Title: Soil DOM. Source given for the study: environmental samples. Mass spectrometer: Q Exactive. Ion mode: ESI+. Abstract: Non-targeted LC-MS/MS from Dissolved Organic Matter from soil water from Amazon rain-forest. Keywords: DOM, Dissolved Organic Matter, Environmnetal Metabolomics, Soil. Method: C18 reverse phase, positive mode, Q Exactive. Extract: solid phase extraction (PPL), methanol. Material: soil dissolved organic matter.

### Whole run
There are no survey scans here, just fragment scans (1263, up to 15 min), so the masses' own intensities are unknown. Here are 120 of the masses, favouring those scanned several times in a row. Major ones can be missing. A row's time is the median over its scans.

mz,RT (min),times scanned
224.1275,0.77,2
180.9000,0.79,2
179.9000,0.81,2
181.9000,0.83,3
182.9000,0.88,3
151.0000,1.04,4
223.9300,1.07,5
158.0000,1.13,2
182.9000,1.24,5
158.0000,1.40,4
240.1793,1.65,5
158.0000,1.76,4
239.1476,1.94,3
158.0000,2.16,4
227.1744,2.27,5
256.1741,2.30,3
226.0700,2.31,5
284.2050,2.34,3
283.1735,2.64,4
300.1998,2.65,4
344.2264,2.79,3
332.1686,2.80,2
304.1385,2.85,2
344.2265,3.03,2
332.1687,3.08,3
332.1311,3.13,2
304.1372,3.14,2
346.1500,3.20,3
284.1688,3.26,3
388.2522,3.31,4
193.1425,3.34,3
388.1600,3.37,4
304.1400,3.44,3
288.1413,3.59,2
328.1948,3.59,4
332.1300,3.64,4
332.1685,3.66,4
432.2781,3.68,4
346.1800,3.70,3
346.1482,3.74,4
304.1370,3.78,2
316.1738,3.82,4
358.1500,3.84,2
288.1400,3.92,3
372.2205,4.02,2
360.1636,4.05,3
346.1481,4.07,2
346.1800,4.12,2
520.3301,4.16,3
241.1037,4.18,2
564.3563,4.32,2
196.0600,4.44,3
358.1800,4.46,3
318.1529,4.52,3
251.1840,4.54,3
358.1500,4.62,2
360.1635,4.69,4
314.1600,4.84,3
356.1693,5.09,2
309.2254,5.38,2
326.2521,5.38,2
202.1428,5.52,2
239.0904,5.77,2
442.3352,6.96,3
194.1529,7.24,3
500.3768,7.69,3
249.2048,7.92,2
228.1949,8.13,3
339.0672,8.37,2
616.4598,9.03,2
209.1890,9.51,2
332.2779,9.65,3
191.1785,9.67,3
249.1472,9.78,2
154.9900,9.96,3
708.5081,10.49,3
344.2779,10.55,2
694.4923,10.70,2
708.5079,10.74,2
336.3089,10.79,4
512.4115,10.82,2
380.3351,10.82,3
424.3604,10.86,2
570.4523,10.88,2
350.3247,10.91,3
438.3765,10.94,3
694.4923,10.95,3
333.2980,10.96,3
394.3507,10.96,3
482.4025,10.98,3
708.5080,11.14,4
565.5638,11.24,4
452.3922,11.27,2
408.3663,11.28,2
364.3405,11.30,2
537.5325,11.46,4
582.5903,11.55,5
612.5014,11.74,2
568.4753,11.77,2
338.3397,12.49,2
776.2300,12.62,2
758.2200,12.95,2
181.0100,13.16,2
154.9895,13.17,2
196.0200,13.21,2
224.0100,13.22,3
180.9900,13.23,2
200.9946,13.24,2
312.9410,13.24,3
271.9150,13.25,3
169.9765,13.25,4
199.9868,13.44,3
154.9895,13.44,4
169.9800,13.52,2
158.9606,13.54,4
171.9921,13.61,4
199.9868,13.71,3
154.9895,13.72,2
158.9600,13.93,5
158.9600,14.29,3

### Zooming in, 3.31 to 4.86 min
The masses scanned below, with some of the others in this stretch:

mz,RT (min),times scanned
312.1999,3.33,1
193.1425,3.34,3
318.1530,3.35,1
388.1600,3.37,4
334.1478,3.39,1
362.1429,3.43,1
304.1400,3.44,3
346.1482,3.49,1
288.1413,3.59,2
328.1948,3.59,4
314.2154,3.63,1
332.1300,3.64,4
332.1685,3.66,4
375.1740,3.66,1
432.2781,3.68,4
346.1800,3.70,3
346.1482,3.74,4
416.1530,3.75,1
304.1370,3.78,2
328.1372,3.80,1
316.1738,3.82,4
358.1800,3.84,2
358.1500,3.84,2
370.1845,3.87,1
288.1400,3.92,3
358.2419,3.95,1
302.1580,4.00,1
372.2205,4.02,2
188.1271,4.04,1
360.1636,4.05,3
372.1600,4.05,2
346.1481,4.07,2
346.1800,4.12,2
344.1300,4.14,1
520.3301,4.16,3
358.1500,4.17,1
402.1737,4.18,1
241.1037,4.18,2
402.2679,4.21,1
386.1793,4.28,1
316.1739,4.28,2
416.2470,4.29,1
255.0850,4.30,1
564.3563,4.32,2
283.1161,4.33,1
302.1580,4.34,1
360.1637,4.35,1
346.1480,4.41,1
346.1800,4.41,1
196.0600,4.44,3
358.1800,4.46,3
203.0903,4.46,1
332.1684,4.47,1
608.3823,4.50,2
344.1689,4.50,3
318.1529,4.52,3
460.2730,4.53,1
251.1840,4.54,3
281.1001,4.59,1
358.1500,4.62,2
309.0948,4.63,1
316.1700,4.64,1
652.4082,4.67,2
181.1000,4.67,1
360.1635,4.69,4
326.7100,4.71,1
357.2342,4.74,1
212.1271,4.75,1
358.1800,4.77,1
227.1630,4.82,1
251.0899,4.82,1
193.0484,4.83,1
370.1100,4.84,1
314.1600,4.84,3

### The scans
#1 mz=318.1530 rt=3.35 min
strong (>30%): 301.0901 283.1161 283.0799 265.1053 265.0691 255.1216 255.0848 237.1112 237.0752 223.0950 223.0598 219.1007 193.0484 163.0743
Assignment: Likely formula C14H20O7 ([M+NH4]+, ion C14H24NO7+). (p = 0.94)

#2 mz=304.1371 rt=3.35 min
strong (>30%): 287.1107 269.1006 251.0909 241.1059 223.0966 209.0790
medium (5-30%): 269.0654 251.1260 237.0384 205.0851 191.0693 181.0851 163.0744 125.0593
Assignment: Likely formula C13H18O7 ([M+NH4]+, ion C13H22NO7+). (p = 0.93)

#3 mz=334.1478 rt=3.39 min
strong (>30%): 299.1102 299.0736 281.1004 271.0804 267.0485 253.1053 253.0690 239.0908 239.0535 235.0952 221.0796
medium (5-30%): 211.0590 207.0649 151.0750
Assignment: Likely metal adduct ion. (p = 0.65)

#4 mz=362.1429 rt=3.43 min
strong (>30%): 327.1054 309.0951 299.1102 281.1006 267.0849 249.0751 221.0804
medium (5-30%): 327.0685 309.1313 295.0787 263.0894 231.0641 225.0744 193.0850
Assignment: Likely formula C15H20O9 ([M+NH4]+, ion C15H24NO9+). (p = 0.96)

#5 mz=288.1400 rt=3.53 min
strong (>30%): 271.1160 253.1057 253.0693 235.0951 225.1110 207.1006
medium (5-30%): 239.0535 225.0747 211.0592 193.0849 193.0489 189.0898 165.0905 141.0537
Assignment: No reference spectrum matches. Formula: undetermined.

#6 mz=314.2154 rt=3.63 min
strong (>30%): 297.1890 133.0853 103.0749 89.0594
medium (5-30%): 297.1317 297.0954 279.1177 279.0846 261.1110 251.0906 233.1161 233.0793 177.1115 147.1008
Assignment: Likely formula C13H28O7 ([M+NH4]+, ion C13H32NO7+). (p = 0.98).
Ranked candidates for C13H28O7 [M+NH4]+:
0.46 hexaethylene glycol monomethyl ether, COCCOCCOCCOCCOCCOCCO
0.54 other

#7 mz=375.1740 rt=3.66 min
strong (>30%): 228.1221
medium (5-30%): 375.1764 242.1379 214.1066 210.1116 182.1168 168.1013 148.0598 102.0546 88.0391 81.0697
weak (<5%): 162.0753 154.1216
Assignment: Likely formula C16H26N2O8 ([M+H]+, ion C16H27N2O8+). (p = 0.80) Likely class: Carboxylic acids and derivatives.

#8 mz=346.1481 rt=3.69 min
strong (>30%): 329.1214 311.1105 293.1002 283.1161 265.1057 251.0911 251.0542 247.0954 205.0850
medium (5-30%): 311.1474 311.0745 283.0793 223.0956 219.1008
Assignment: Likely formula C15H20O8 ([M+NH4]+, ion C15H24NO8+). (p = 0.96)

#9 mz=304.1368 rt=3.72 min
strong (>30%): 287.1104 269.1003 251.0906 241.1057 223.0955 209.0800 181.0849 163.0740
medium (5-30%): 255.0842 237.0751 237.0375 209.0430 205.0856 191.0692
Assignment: Likely formula C13H18O7 ([M+NH4]+, ion C13H22NO7+). (p = 0.93)

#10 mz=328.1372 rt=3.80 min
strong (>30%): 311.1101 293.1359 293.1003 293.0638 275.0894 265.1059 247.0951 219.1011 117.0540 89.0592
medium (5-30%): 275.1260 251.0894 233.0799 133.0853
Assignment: Ion formula C15H22NO7+; adduct and structure open. (p = 1.00)

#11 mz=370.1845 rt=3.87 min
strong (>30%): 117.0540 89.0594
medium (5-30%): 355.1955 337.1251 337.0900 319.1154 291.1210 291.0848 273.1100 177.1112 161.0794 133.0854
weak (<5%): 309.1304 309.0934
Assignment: Ion formula probably C18H28NO7+. (p = 0.81)

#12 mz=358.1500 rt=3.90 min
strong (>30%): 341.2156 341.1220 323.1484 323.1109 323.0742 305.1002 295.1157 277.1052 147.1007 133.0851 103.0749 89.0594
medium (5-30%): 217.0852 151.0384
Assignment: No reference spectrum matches. Formula: undetermined. Small ions: 147.1007 C7H15O3+, 133.0851 C6H13O3+, 103.0749 C5H11O2+, 89.0594 C4H9O2+.

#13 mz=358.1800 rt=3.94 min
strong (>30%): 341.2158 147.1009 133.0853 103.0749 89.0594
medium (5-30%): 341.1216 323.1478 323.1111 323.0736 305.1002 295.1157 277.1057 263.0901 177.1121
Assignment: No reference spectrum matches. Candidate ion formulas, none certain: C12H28N3O9+ 0.14. Small ions: 147.1009 C7H15O3+, 133.0853 C6H13O3+, 103.0749 C5H11O2+, 89.0594 C4H9O2+.

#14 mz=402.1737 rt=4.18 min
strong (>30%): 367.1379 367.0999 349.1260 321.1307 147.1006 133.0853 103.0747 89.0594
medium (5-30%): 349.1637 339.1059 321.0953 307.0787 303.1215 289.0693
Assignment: Likely formula C18H24O9 ([M+NH4]+, ion C18H28NO9+). (p = 0.92)

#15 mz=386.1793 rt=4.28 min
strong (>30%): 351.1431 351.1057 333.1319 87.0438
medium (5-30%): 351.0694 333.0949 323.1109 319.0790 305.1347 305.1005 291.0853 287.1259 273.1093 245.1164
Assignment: Likely formula C18H24O8 ([M+NH4]+, ion C18H28NO8+). (p = 0.93)

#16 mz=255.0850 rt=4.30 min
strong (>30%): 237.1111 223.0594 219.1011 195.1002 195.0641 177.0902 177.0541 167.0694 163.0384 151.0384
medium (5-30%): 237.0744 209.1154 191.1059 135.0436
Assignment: Likely formula C12H14O6 ([M+H]+, ion C12H15O6+). (p = 0.84)

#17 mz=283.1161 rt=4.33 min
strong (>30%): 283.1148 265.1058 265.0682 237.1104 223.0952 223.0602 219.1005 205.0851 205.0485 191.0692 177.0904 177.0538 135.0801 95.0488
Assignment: Ion formula C14H19O6+; adduct and structure open. (p = 0.99)

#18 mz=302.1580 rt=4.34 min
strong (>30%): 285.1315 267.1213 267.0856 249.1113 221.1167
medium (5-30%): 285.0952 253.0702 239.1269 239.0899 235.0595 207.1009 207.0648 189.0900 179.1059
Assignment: Likely formula C14H20O6 ([M+NH4]+, ion C14H24NO6+). (p = 0.98)

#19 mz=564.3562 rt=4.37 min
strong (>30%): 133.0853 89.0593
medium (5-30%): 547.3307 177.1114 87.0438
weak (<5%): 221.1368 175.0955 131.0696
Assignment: Neutral formula C24H50O13 ([M+NH4]+); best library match dodecaethylene glycol, SMILES OCCOCCOCCOCCOCCOCCOCCOCCOCCOCCOCCOCCO. Stereochemistry is not determined. Compound class: Organic oxygen compounds > Organooxygen compounds.

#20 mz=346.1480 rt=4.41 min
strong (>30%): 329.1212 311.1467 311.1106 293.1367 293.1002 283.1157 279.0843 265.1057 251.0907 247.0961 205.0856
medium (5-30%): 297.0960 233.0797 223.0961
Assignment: Likely formula C15H20O8 ([M+NH4]+, ion C15H24NO8+). (p = 0.96)

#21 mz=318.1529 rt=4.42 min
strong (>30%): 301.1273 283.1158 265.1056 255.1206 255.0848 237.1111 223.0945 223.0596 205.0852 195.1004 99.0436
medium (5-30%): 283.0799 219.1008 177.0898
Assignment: Ion formula C14H24NO7+; adduct and structure open. May be an in-source fragment. (p = 0.99)

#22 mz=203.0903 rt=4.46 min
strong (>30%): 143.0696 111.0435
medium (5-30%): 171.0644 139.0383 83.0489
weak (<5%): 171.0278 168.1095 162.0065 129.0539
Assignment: Likely formula C9H14O5 ([M+H]+, ion C9H15O5+). (p = 0.98).
Ranked candidates for C9H14O5 [M+H]+:
0.13 dimethyl 4-oxoheptanedioate, COC(=O)CCC(=O)CCC(=O)OC
0.87 other

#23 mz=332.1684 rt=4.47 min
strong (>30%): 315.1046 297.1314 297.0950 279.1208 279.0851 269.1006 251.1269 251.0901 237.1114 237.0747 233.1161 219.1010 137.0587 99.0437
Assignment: Likely formula C15H22O7 ([M+NH4]+, ion C15H26NO7+). (p = 0.97)

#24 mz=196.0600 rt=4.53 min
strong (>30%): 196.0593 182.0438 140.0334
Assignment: Likely formula C9H9NO4 ([M+H]+, ion C9H10NO4+). (p = 0.99).
Ranked candidates for C9H9NO4 [M+H]+:
0.37 COC(=O)c1cccc(C(=O)OC)n1
0.63 other

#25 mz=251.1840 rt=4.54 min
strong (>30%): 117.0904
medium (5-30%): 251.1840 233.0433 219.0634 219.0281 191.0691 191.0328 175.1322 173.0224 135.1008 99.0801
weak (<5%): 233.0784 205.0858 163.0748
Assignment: Likely formula C12H26O5 ([M+H]+, ion C12H27O5+). (p = 0.96). Likely class: Organooxygen compounds.
Ranked candidates for C12H26O5 [M+H]+:
0.41 Tetrapropylene glycol, CC(O)COC(C)COC(C)COC(C)CO
0.11 3-[3-[3-(3-hydroxypropoxy)propoxy]propoxy]propan-1-ol, OCCCOCCCOCCCOCCCO
0.07 CC(O)COC(C)COCC(C)OCC(C)O
0.41 other

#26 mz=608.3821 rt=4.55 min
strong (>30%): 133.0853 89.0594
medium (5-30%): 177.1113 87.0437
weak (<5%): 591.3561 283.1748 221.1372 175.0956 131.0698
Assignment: Tentative: HO-PEG13-OH (C26H54O14, [M+NH4]+), OCCOCCOCCOCCOCCOCCOCCOCCOCCOCCOCCOCCOCCO, or a close isomer.

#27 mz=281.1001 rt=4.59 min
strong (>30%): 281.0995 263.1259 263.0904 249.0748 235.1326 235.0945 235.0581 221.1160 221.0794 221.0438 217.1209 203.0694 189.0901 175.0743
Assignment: Ion formula C14H17O6+; adduct and structure open. (p = 0.94)

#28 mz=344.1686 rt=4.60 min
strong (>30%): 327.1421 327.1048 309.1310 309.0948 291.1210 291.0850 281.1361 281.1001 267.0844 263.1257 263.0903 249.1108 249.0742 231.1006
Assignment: Likely formula C16H22O7 ([M+NH4]+, ion C16H26NO7+). (p = 0.96)

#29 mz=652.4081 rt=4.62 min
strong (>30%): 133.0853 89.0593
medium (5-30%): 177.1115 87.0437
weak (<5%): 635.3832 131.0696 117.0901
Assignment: [M+NH4]+ of C28H58O15. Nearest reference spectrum HO-PEG14-OH, OCCOCCOCCOCCOCCOCCOCCOCCOCCOCCOCCOCCOCCOCCO; the fit is partial, so an isomer is as likely.

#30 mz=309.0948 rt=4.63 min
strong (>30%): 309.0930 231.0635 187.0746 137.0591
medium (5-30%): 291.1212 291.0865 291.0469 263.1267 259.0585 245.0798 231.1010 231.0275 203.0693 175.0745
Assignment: Ion formula C15H17O7+; adduct and structure open. (p = 0.98)

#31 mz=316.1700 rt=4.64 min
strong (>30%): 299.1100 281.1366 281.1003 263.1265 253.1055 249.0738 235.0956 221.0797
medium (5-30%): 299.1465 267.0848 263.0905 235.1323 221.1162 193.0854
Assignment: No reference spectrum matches. Formula: undetermined.

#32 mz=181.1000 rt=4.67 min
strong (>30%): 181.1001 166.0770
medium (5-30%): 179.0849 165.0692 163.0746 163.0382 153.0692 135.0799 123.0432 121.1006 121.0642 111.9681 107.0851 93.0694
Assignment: Ion formula C14H13+; adduct and structure open. (p = 1.00)

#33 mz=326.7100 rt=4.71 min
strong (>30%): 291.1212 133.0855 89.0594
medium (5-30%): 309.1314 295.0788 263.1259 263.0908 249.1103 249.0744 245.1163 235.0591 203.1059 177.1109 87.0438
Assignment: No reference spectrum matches. Formula: undetermined. Small ions: 89.0594 C4H9O2+, 87.0438 C4H7O2+.

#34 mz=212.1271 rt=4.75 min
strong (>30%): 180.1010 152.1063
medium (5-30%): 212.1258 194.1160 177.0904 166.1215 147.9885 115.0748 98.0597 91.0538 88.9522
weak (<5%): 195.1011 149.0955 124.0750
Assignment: Ion formula C11H18NO3+; adduct and structure open. (p = 1.00)

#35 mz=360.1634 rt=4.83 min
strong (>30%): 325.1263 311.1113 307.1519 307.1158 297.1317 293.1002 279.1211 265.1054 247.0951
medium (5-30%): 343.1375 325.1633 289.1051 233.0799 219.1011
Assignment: Likely formula C16H22O8 ([M+NH4]+, ion C16H26NO8+). (p = 0.97)

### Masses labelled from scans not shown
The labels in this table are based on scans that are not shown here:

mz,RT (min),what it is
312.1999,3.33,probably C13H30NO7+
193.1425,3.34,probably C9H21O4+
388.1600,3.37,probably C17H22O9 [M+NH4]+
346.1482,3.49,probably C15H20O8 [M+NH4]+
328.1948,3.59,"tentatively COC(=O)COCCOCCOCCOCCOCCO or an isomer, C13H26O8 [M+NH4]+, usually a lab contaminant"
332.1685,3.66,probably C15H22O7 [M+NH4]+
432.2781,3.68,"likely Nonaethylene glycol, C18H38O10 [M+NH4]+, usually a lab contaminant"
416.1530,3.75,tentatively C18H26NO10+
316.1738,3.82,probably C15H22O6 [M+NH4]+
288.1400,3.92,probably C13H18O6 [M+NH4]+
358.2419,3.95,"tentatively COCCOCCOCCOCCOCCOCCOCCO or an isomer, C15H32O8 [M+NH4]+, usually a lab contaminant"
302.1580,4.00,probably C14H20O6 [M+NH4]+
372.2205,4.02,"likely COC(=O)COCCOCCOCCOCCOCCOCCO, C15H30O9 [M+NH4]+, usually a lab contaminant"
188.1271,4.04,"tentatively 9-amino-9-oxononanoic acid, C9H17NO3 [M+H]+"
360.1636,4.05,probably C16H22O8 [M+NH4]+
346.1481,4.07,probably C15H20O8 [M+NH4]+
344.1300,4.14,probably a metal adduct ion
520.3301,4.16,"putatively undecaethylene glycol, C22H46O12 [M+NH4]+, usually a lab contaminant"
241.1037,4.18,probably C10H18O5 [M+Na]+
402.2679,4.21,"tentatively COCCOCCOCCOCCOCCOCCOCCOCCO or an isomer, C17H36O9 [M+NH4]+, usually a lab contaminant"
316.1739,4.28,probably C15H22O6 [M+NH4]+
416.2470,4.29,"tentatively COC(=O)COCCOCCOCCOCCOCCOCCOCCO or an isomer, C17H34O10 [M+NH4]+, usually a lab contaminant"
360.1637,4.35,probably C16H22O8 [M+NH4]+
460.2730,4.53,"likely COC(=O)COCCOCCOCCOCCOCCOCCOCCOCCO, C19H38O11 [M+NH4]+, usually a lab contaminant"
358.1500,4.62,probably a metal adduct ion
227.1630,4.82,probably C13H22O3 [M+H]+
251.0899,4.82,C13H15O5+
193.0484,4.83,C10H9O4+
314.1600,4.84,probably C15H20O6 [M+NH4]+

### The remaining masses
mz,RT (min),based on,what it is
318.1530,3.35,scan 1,probably C14H20O7 [M+NH4]+
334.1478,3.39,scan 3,probably a metal adduct ion
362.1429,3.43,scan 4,probably C15H20O9 [M+NH4]+
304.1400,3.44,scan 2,probably C13H18O7 [M+NH4]+
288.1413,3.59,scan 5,not assigned
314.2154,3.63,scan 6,probably C13H28O7 [M+NH4]+
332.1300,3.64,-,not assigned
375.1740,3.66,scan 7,probably C16H26N2O8 [M+H]+
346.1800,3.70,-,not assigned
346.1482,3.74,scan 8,probably C15H20O8 [M+NH4]+
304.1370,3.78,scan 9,probably C13H18O7 [M+NH4]+
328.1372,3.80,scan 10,C15H22NO7+
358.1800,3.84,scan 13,not assigned
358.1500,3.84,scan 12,not assigned
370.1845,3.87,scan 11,tentatively C18H28NO7+
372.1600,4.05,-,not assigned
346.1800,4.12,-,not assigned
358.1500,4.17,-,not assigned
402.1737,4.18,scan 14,probably C18H24O9 [M+NH4]+
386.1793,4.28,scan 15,probably C18H24O8 [M+NH4]+
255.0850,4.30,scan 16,probably C12H14O6 [M+H]+
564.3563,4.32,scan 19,"putatively dodecaethylene glycol, C24H50O13 [M+NH4]+, usually a lab contaminant"
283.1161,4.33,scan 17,C14H19O6+
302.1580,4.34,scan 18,probably C14H20O6 [M+NH4]+
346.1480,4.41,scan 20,probably C15H20O8 [M+NH4]+
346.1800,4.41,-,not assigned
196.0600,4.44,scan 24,probably C9H9NO4 [M+H]+
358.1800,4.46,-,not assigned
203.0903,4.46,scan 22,probably C9H14O5 [M+H]+
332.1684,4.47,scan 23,probably C15H22O7 [M+NH4]+
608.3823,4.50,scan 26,"tentatively HO-PEG13-OH or an isomer, C26H54O14 [M+NH4]+, usually a lab contaminant"
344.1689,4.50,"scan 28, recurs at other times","probably C16H22O7 [M+NH4]+ (perhaps background, or a peak's tail)"
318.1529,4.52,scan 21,C14H24NO7+
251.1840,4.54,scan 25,probably C12H26O5 [M+H]+
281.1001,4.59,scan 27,C14H17O6+
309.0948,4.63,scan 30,C15H17O7+
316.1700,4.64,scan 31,not assigned
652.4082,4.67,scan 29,"tentatively HO-PEG14-OH or an isomer, C28H58O15 [M+NH4]+, usually a lab contaminant"
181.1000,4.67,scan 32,C14H13+
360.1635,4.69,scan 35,probably C16H22O8 [M+NH4]+
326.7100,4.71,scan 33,not assigned
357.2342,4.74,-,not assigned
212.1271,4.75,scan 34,C11H18NO3+
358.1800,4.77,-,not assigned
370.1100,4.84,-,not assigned